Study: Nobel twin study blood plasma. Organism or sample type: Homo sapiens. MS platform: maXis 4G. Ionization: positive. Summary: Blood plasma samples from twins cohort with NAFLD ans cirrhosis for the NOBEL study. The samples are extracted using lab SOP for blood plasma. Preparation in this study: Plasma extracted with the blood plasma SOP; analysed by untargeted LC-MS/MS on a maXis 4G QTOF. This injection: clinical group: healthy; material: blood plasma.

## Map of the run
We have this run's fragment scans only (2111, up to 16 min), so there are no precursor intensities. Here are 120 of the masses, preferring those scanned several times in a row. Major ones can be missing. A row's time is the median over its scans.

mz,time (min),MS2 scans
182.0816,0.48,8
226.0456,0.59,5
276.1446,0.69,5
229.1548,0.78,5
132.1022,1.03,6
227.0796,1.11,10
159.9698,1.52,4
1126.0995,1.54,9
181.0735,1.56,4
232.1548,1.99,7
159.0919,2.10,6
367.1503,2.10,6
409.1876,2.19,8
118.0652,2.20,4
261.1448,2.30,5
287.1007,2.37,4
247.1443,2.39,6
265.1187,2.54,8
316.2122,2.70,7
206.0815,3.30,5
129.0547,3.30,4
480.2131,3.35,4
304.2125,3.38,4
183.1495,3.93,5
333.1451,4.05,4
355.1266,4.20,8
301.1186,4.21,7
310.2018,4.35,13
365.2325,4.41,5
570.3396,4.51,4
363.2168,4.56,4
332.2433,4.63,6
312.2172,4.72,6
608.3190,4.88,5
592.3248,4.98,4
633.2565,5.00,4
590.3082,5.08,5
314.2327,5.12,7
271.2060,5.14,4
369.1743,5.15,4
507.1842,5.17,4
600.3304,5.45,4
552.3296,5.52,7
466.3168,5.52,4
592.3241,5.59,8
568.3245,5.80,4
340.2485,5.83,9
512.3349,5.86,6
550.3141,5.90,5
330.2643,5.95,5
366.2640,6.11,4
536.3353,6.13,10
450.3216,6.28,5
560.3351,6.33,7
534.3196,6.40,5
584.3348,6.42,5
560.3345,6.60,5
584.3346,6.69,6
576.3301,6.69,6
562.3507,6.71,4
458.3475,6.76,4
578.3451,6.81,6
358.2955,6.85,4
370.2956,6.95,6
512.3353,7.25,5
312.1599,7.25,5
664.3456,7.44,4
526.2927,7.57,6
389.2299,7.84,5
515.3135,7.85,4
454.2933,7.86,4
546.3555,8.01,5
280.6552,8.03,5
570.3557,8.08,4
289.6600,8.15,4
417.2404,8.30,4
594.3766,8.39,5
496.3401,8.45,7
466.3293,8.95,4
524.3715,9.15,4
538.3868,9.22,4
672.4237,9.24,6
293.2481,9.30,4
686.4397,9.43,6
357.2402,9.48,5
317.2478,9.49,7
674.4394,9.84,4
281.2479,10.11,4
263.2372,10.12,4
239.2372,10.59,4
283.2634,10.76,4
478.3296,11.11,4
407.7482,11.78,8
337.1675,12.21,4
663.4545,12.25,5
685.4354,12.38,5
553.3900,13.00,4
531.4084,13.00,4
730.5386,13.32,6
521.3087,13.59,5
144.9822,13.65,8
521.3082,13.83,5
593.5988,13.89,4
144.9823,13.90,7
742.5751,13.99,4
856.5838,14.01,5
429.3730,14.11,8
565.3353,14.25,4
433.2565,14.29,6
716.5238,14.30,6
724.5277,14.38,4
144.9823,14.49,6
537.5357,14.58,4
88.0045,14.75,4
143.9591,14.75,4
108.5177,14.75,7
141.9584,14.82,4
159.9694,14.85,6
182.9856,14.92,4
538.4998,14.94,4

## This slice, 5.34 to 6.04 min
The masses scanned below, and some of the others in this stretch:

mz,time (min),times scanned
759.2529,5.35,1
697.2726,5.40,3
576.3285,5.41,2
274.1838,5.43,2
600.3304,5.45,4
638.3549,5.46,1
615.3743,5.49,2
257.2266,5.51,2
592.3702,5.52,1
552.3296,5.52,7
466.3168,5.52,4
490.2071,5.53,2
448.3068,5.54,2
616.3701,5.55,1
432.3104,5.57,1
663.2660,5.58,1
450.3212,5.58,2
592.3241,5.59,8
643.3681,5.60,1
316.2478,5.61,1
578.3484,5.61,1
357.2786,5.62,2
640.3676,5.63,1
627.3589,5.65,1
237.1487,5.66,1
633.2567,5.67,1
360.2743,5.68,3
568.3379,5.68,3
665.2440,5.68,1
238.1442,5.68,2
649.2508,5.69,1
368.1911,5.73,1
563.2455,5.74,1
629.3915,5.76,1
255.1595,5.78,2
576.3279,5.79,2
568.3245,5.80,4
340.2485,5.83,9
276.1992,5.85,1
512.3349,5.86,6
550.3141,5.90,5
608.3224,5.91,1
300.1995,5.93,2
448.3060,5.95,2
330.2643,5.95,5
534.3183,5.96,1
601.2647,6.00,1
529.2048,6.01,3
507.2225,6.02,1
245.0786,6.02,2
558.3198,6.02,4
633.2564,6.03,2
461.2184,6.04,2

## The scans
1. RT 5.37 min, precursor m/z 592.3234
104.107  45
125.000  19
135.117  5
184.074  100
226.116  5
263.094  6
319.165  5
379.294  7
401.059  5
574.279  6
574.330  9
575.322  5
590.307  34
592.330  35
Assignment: Ion formula probably C28H51NO10P+.
Fragment ions: m/z 104.107 C5H14NO+; m/z 125.000 C2H6O4P+; m/z 135.117 C10H15+; m/z 592.330 C28H51NO10P+ (precursor)

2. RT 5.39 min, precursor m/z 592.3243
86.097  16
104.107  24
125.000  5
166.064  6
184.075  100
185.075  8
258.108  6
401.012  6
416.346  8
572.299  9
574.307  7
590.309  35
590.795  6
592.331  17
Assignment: C28H51NO10P+; most likely C28H50NO10P as [M+H]+. No structure assigned.
Chance of each structure for C28H50NO10P [M+H]+: 0.39 2-(prostaglandin H2)-glycero-3-phosphocholine, CCCCCC(O)C=CC1C2CC(OO2)C1CC=CCCCC(=O)OC(CO)COP(=O)([O-])OCC[N+](C)(C)C; 0.37 2-(prostaglandin E2)-glycero-3-phosphocholine, CCCCCC(O)C=CC1C(O)CC(=O)C1CC=CCCCC(=O)OC(CO)COP(=O)([O-])OCC[N+](C)(C)C; 0.24 other
Fragment ions: m/z 86.097 C5H12N+; m/z 104.107 C5H14NO+; m/z 125.000 C2H6O4P+; m/z 592.331 C28H51NO10P+ (precursor)

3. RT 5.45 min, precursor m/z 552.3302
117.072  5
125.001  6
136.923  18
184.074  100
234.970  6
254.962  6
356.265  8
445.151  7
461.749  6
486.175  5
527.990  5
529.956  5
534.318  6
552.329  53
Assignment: Ion formula probably C26H51NO9P+.
Fragment ions: m/z 125.001 C2H6O4P+; m/z 534.318 C26H49NO8P+ (H2O lost); m/z 552.329 C26H51NO9P+ (precursor)

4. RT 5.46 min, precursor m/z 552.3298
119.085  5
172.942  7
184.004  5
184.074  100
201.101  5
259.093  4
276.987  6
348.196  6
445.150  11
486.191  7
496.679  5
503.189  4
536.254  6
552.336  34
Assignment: Ion formula probably C26H51NO9P+.
Fragment ions: m/z 119.085 C9H11+; m/z 259.093 C8H20O7P+; m/z 552.336 C26H51NO9P+ (precursor)

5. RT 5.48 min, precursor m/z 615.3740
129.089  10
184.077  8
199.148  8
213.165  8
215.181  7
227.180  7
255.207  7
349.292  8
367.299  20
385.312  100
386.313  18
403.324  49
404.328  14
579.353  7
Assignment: Ion formula probably C32H55O11+. A better scan would help confirm this.

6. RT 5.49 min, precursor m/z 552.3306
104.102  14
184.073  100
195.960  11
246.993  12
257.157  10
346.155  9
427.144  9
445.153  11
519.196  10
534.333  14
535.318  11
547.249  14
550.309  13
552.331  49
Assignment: The ion is C26H51NO9P+. A better scan would help confirm this.

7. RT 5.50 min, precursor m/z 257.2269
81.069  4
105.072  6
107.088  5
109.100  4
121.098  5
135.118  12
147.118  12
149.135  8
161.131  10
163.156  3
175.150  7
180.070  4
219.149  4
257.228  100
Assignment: Ion formula probably C19H29+.

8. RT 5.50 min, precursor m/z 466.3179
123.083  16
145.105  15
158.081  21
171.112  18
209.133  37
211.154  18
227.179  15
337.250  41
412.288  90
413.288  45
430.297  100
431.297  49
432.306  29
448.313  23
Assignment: The ion is C26H44NO6+.

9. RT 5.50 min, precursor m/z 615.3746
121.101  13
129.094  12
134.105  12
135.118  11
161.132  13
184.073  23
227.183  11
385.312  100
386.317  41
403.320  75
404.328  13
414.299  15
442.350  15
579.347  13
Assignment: C32H55O11+; most likely C32H54O11 as [M+H]+. No structure assigned.

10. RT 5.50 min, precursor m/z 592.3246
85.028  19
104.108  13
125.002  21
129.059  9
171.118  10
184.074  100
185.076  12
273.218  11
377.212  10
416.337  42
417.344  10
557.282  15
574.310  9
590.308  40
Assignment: C28H51NO10P+; most likely C28H50NO10P as [M+H]+. No structure assigned. Likely class: Fatty Acyls.
Chance of each structure for C28H50NO10P [M+H]+: 0.36 2-(prostaglandin H2)-glycero-3-phosphocholine, CCCCCC(O)C=CC1C2CC(OO2)C1CC=CCCCC(=O)OC(CO)COP(=O)([O-])OCC[N+](C)(C)C; 0.34 2-(prostaglandin E2)-glycero-3-phosphocholine, CCCCCC(O)C=CC1C(O)CC(=O)C1CC=CCCCC(=O)OC(CO)COP(=O)([O-])OCC[N+](C)(C)C; 0.30 other
Fragment ions: m/z 85.028 C4H5O2+; m/z 416.337 C23H46NO5+

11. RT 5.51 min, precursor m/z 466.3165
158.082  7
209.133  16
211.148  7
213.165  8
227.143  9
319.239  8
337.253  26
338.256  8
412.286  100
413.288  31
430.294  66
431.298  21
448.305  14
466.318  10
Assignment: C26H43NO6, seen as [M+H]+. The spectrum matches glycocholic acid, CC(CCC(=O)NCC(=O)O)C1CCC2C3C(O)CC4CC(O)CCC4(C)C3CC(O)C12C (MSI level 2).
Fragment ions: m/z 158.082 C7H12NO3+; m/z 209.133 C16H17+; m/z 211.148 C16H19+; m/z 227.143 C16H19O+; m/z 337.253 C24H33O+; m/z 430.294 C26H40NO4+ (2 H2O lost); m/z 448.305 C26H42NO5+ (H2O lost); m/z 466.318 C26H44NO6+ (precursor)

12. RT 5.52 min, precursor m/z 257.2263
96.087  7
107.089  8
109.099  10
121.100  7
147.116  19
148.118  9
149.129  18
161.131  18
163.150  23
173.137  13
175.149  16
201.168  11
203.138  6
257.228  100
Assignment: Ion formula probably C19H29+.

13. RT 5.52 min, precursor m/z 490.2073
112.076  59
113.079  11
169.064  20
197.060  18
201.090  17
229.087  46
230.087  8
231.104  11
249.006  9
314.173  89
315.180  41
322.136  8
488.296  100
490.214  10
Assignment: Ion formula probably C25H32NO9+.
Fragment ions: m/z 112.076 C6H10NO+; m/z 169.064 C12H9O+; m/z 197.060 C13H9O2+; m/z 201.090 C13H13O2+; m/z 230.087 C6H16NO8+; m/z 231.104 C17H13N+•; m/z 314.173 C16H26O6+•; m/z 315.180 C16H27O6+

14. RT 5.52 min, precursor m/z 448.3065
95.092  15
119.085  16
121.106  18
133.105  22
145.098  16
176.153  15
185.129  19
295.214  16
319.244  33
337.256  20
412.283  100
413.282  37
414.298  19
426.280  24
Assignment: Elutes with scan 11, and together they fit one molecule, C26H43NO6, as [M+H]+ there and [M+H-H2O]+ here. The ion is then C26H42NO5+.

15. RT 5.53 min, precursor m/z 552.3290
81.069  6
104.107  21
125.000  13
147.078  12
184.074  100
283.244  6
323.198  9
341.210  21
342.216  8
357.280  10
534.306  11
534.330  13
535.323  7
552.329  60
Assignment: Ion formula probably C26H51NO9P+.
Fragment ions: m/z 81.069 C6H9+; m/z 104.107 C5H14NO+; m/z 125.000 C2H6O4P+; m/z 323.198 C15H32O5P+; m/z 341.210 C18H32NO3P+•; m/z 552.329 C26H51NO9P+ (precursor)

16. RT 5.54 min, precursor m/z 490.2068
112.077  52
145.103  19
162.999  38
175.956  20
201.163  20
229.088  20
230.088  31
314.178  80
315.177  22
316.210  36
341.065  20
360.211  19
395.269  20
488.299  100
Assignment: Ion formula probably C25H32NO9+. A better scan would help confirm this. Some main peaks are unassigned, so the spectrum may be mixed.

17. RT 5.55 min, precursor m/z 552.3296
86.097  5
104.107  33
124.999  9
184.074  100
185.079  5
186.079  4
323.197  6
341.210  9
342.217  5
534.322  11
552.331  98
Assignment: Tentatively the lipid LPC 18:2;O2 (C26H50NO9P, [M+H]+).
Fragment ions: m/z 86.097 C5H12N+; m/z 104.107 C5H14NO+; m/z 124.999 C2H6O4P+; m/z 552.331 C26H51NO9P+ (precursor)

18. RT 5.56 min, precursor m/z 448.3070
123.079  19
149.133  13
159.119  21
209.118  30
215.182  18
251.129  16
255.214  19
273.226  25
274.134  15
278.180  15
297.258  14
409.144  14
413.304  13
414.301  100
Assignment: Appears at about the same time as scan 11, and together they fit one molecule, C26H43NO6, as [M+H]+ there and [M+H-H2O]+ here. That would make the ion C26H42NO5+.

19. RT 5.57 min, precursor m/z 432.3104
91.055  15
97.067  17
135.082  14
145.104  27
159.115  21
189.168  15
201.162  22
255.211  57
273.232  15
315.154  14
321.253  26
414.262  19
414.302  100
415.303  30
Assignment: The ion is C26H42NO4+.

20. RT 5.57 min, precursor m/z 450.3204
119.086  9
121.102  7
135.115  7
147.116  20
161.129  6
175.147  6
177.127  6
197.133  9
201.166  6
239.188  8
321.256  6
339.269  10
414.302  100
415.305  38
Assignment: The ion is C26H44NO5+. A better scan would help confirm this.

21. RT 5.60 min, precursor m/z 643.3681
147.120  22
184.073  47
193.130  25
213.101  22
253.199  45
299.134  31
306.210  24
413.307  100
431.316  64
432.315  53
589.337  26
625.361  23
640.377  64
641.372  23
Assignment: Precursor loses 3 H2O to 589.337. Formula: undetermined. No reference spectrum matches.

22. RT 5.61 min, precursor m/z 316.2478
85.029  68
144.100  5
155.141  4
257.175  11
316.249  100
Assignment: The ion is C17H34NO4+. A better scan would help confirm this.
Fragment ions: m/z 85.029 C4H5O2+; m/z 257.175 C14H25O4+ (C3H9N lost); m/z 316.249 C17H34NO4+ (precursor)

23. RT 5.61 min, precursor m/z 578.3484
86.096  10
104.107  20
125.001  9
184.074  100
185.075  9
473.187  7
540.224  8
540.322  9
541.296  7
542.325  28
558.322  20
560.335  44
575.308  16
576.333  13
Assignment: Formula candidates: C35H48NO6+, score 0.88. If C35H48NO6+: fragment formulas: 560.335 C35H46NO5+, 542.325 C35H44NO4+, 104.107 C5H14NO+, 86.096 C5H12N+. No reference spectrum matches.

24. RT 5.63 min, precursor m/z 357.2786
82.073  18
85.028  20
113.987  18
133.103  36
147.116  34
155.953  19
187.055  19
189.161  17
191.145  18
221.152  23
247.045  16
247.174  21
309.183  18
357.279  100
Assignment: Ion formula probably C24H37O2+. A better scan would help confirm this. Some main peaks are unassigned, so the spectrum may be mixed.

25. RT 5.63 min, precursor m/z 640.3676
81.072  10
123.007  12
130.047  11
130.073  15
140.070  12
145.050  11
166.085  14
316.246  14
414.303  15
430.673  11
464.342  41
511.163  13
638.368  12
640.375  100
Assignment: Fragments with one fitting formula: 140.070 C7H10NO2+. Formula: undetermined. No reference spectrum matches.

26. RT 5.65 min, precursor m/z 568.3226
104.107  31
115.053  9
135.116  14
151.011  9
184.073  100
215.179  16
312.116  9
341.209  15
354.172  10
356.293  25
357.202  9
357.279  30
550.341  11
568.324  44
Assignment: Ion formula probably C26H51NO10P+. A better scan would help confirm this.
Fragment ions: m/z 104.107 C5H14NO+; m/z 135.116 C10H15+; m/z 215.179 C16H23+; m/z 341.209 C15H34O6P+; m/z 357.279 C24H37O2+; m/z 568.324 C26H51NO10P+ (precursor)

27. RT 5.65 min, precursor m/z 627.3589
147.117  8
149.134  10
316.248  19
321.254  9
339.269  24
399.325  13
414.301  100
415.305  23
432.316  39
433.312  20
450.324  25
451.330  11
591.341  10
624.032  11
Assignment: Ion formula probably C32H52NO11+. The selected precursor is its M+1 isotope peak.

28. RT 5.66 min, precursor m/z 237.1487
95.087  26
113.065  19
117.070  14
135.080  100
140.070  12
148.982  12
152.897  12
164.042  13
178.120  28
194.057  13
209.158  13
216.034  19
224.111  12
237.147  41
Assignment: The ion is C14H21O3+.

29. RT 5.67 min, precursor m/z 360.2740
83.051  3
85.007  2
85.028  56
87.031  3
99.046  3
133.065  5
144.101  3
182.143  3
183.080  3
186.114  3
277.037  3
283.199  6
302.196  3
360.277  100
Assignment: [M+H]+ of CAR 12:0;O, C19H37NO5 (rule-based lipid annotation).
Fragment ions: m/z 85.028 C4H5O2+; m/z 133.065 C9H9O+; m/z 144.101 C7H14NO2+; m/z 302.196 C15H28NO5+ (C4H10 lost); m/z 360.277 C19H38NO5+ (precursor)

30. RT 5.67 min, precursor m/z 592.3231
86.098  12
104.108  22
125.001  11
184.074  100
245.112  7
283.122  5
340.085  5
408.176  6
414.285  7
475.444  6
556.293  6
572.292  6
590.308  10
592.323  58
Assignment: C28H51NO10P+; most likely C28H50NO10P as [M+H]+. No structure assigned. A better scan would help confirm this.
Chance of each structure for C28H50NO10P [M+H]+: 0.28 2-(prostaglandin H2)-glycero-3-phosphocholine, CCCCCC(O)C=CC1C2CC(OO2)C1CC=CCCCC(=O)OC(CO)COP(=O)([O-])OCC[N+](C)(C)C; 0.23 2-(prostaglandin E2)-glycero-3-phosphocholine, CCCCCC(O)C=CC1C(O)CC(=O)C1CC=CCCCC(=O)OC(CO)COP(=O)([O-])OCC[N+](C)(C)C; 0.49 other
Fragment ions: m/z 104.108 C5H14NO+; m/z 414.285 C22H40NO6+; m/z 592.323 C28H51NO10P+ (precursor)

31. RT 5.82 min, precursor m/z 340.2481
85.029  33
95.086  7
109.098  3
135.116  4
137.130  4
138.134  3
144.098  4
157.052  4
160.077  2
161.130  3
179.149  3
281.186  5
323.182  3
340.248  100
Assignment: The ion is C19H34NO4+. Likely class: Fatty Acyls.
Fragment ions: m/z 85.029 C4H5O2+; m/z 95.086 C7H11+; m/z 135.116 C10H15+; m/z 160.077 C10H10NO+; m/z 340.248 C19H34NO4+ (precursor)

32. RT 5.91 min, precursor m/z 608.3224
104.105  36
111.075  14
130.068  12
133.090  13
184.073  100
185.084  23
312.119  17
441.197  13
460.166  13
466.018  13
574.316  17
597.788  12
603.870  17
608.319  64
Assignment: Formula: undetermined. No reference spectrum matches.

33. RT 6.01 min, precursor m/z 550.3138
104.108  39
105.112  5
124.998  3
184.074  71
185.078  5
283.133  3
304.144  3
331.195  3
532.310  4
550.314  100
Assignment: The ion is C26H49NO9P+. Likely class: Glycerophospholipids.
Fragment ions: m/z 104.108 C5H14NO+; m/z 283.133 C18H19O3+; m/z 550.314 C26H49NO9P+ (precursor)

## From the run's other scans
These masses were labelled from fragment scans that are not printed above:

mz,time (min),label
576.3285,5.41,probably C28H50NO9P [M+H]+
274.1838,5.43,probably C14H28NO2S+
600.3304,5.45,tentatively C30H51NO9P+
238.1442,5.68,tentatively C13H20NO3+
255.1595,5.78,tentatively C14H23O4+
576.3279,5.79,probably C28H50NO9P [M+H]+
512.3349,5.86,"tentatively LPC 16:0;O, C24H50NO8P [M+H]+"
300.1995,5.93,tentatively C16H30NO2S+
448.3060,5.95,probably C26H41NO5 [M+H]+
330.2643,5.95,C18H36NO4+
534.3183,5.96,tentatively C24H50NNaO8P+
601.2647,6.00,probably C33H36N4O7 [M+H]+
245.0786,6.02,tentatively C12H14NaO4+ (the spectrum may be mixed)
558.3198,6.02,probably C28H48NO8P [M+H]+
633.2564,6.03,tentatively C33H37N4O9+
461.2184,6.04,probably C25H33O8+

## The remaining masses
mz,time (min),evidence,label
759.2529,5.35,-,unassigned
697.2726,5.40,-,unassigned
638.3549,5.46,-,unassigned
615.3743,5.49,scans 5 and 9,probably C32H54O11 [M+H]+
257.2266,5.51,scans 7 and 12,tentatively C19H29+
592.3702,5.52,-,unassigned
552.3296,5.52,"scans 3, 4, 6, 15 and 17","tentatively LPC 18:2;O2, C26H50NO9P [M+H]+"
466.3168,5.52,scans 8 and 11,"putatively glycocholic acid, C26H43NO6 [M+H]+"
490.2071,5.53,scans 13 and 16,tentatively C25H32NO9+
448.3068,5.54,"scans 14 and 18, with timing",probably [M+H-H2O]+ of the molecule that gives 466.3168 (putatively glycocholic acid)
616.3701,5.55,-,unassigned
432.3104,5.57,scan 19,probably C26H42NO4+
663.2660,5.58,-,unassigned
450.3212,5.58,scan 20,probably C26H44NO5+
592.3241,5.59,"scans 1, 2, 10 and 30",probably C28H50NO10P [M+H]+
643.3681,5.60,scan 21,unassigned
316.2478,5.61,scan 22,probably C17H34NO4+
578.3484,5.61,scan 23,unassigned
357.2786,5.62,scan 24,tentatively C24H37O2+ (the spectrum may be mixed)
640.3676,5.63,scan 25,unassigned
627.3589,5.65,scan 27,perhaps an isotope peak of C32H52NO11+
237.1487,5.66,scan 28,probably C14H21O3+
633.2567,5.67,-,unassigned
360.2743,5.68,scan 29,"CAR 12:0;O, C19H37NO5 [M+H]+"
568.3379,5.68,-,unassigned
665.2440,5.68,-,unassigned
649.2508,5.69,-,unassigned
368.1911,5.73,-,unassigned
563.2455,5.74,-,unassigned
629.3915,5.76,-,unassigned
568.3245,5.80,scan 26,tentatively C26H51NO10P+
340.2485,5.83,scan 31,C19H34NO4+
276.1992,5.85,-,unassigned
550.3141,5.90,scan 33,C26H49NO9P+
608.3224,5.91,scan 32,unassigned
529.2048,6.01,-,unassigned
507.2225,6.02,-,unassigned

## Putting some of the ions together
- At 5.52 min, 2 masses probably come from one molecule, putatively glycocholic acid (C26H43NO6): 466.3168 [M+H]+ and 448.3068 [M+H-H2O]+.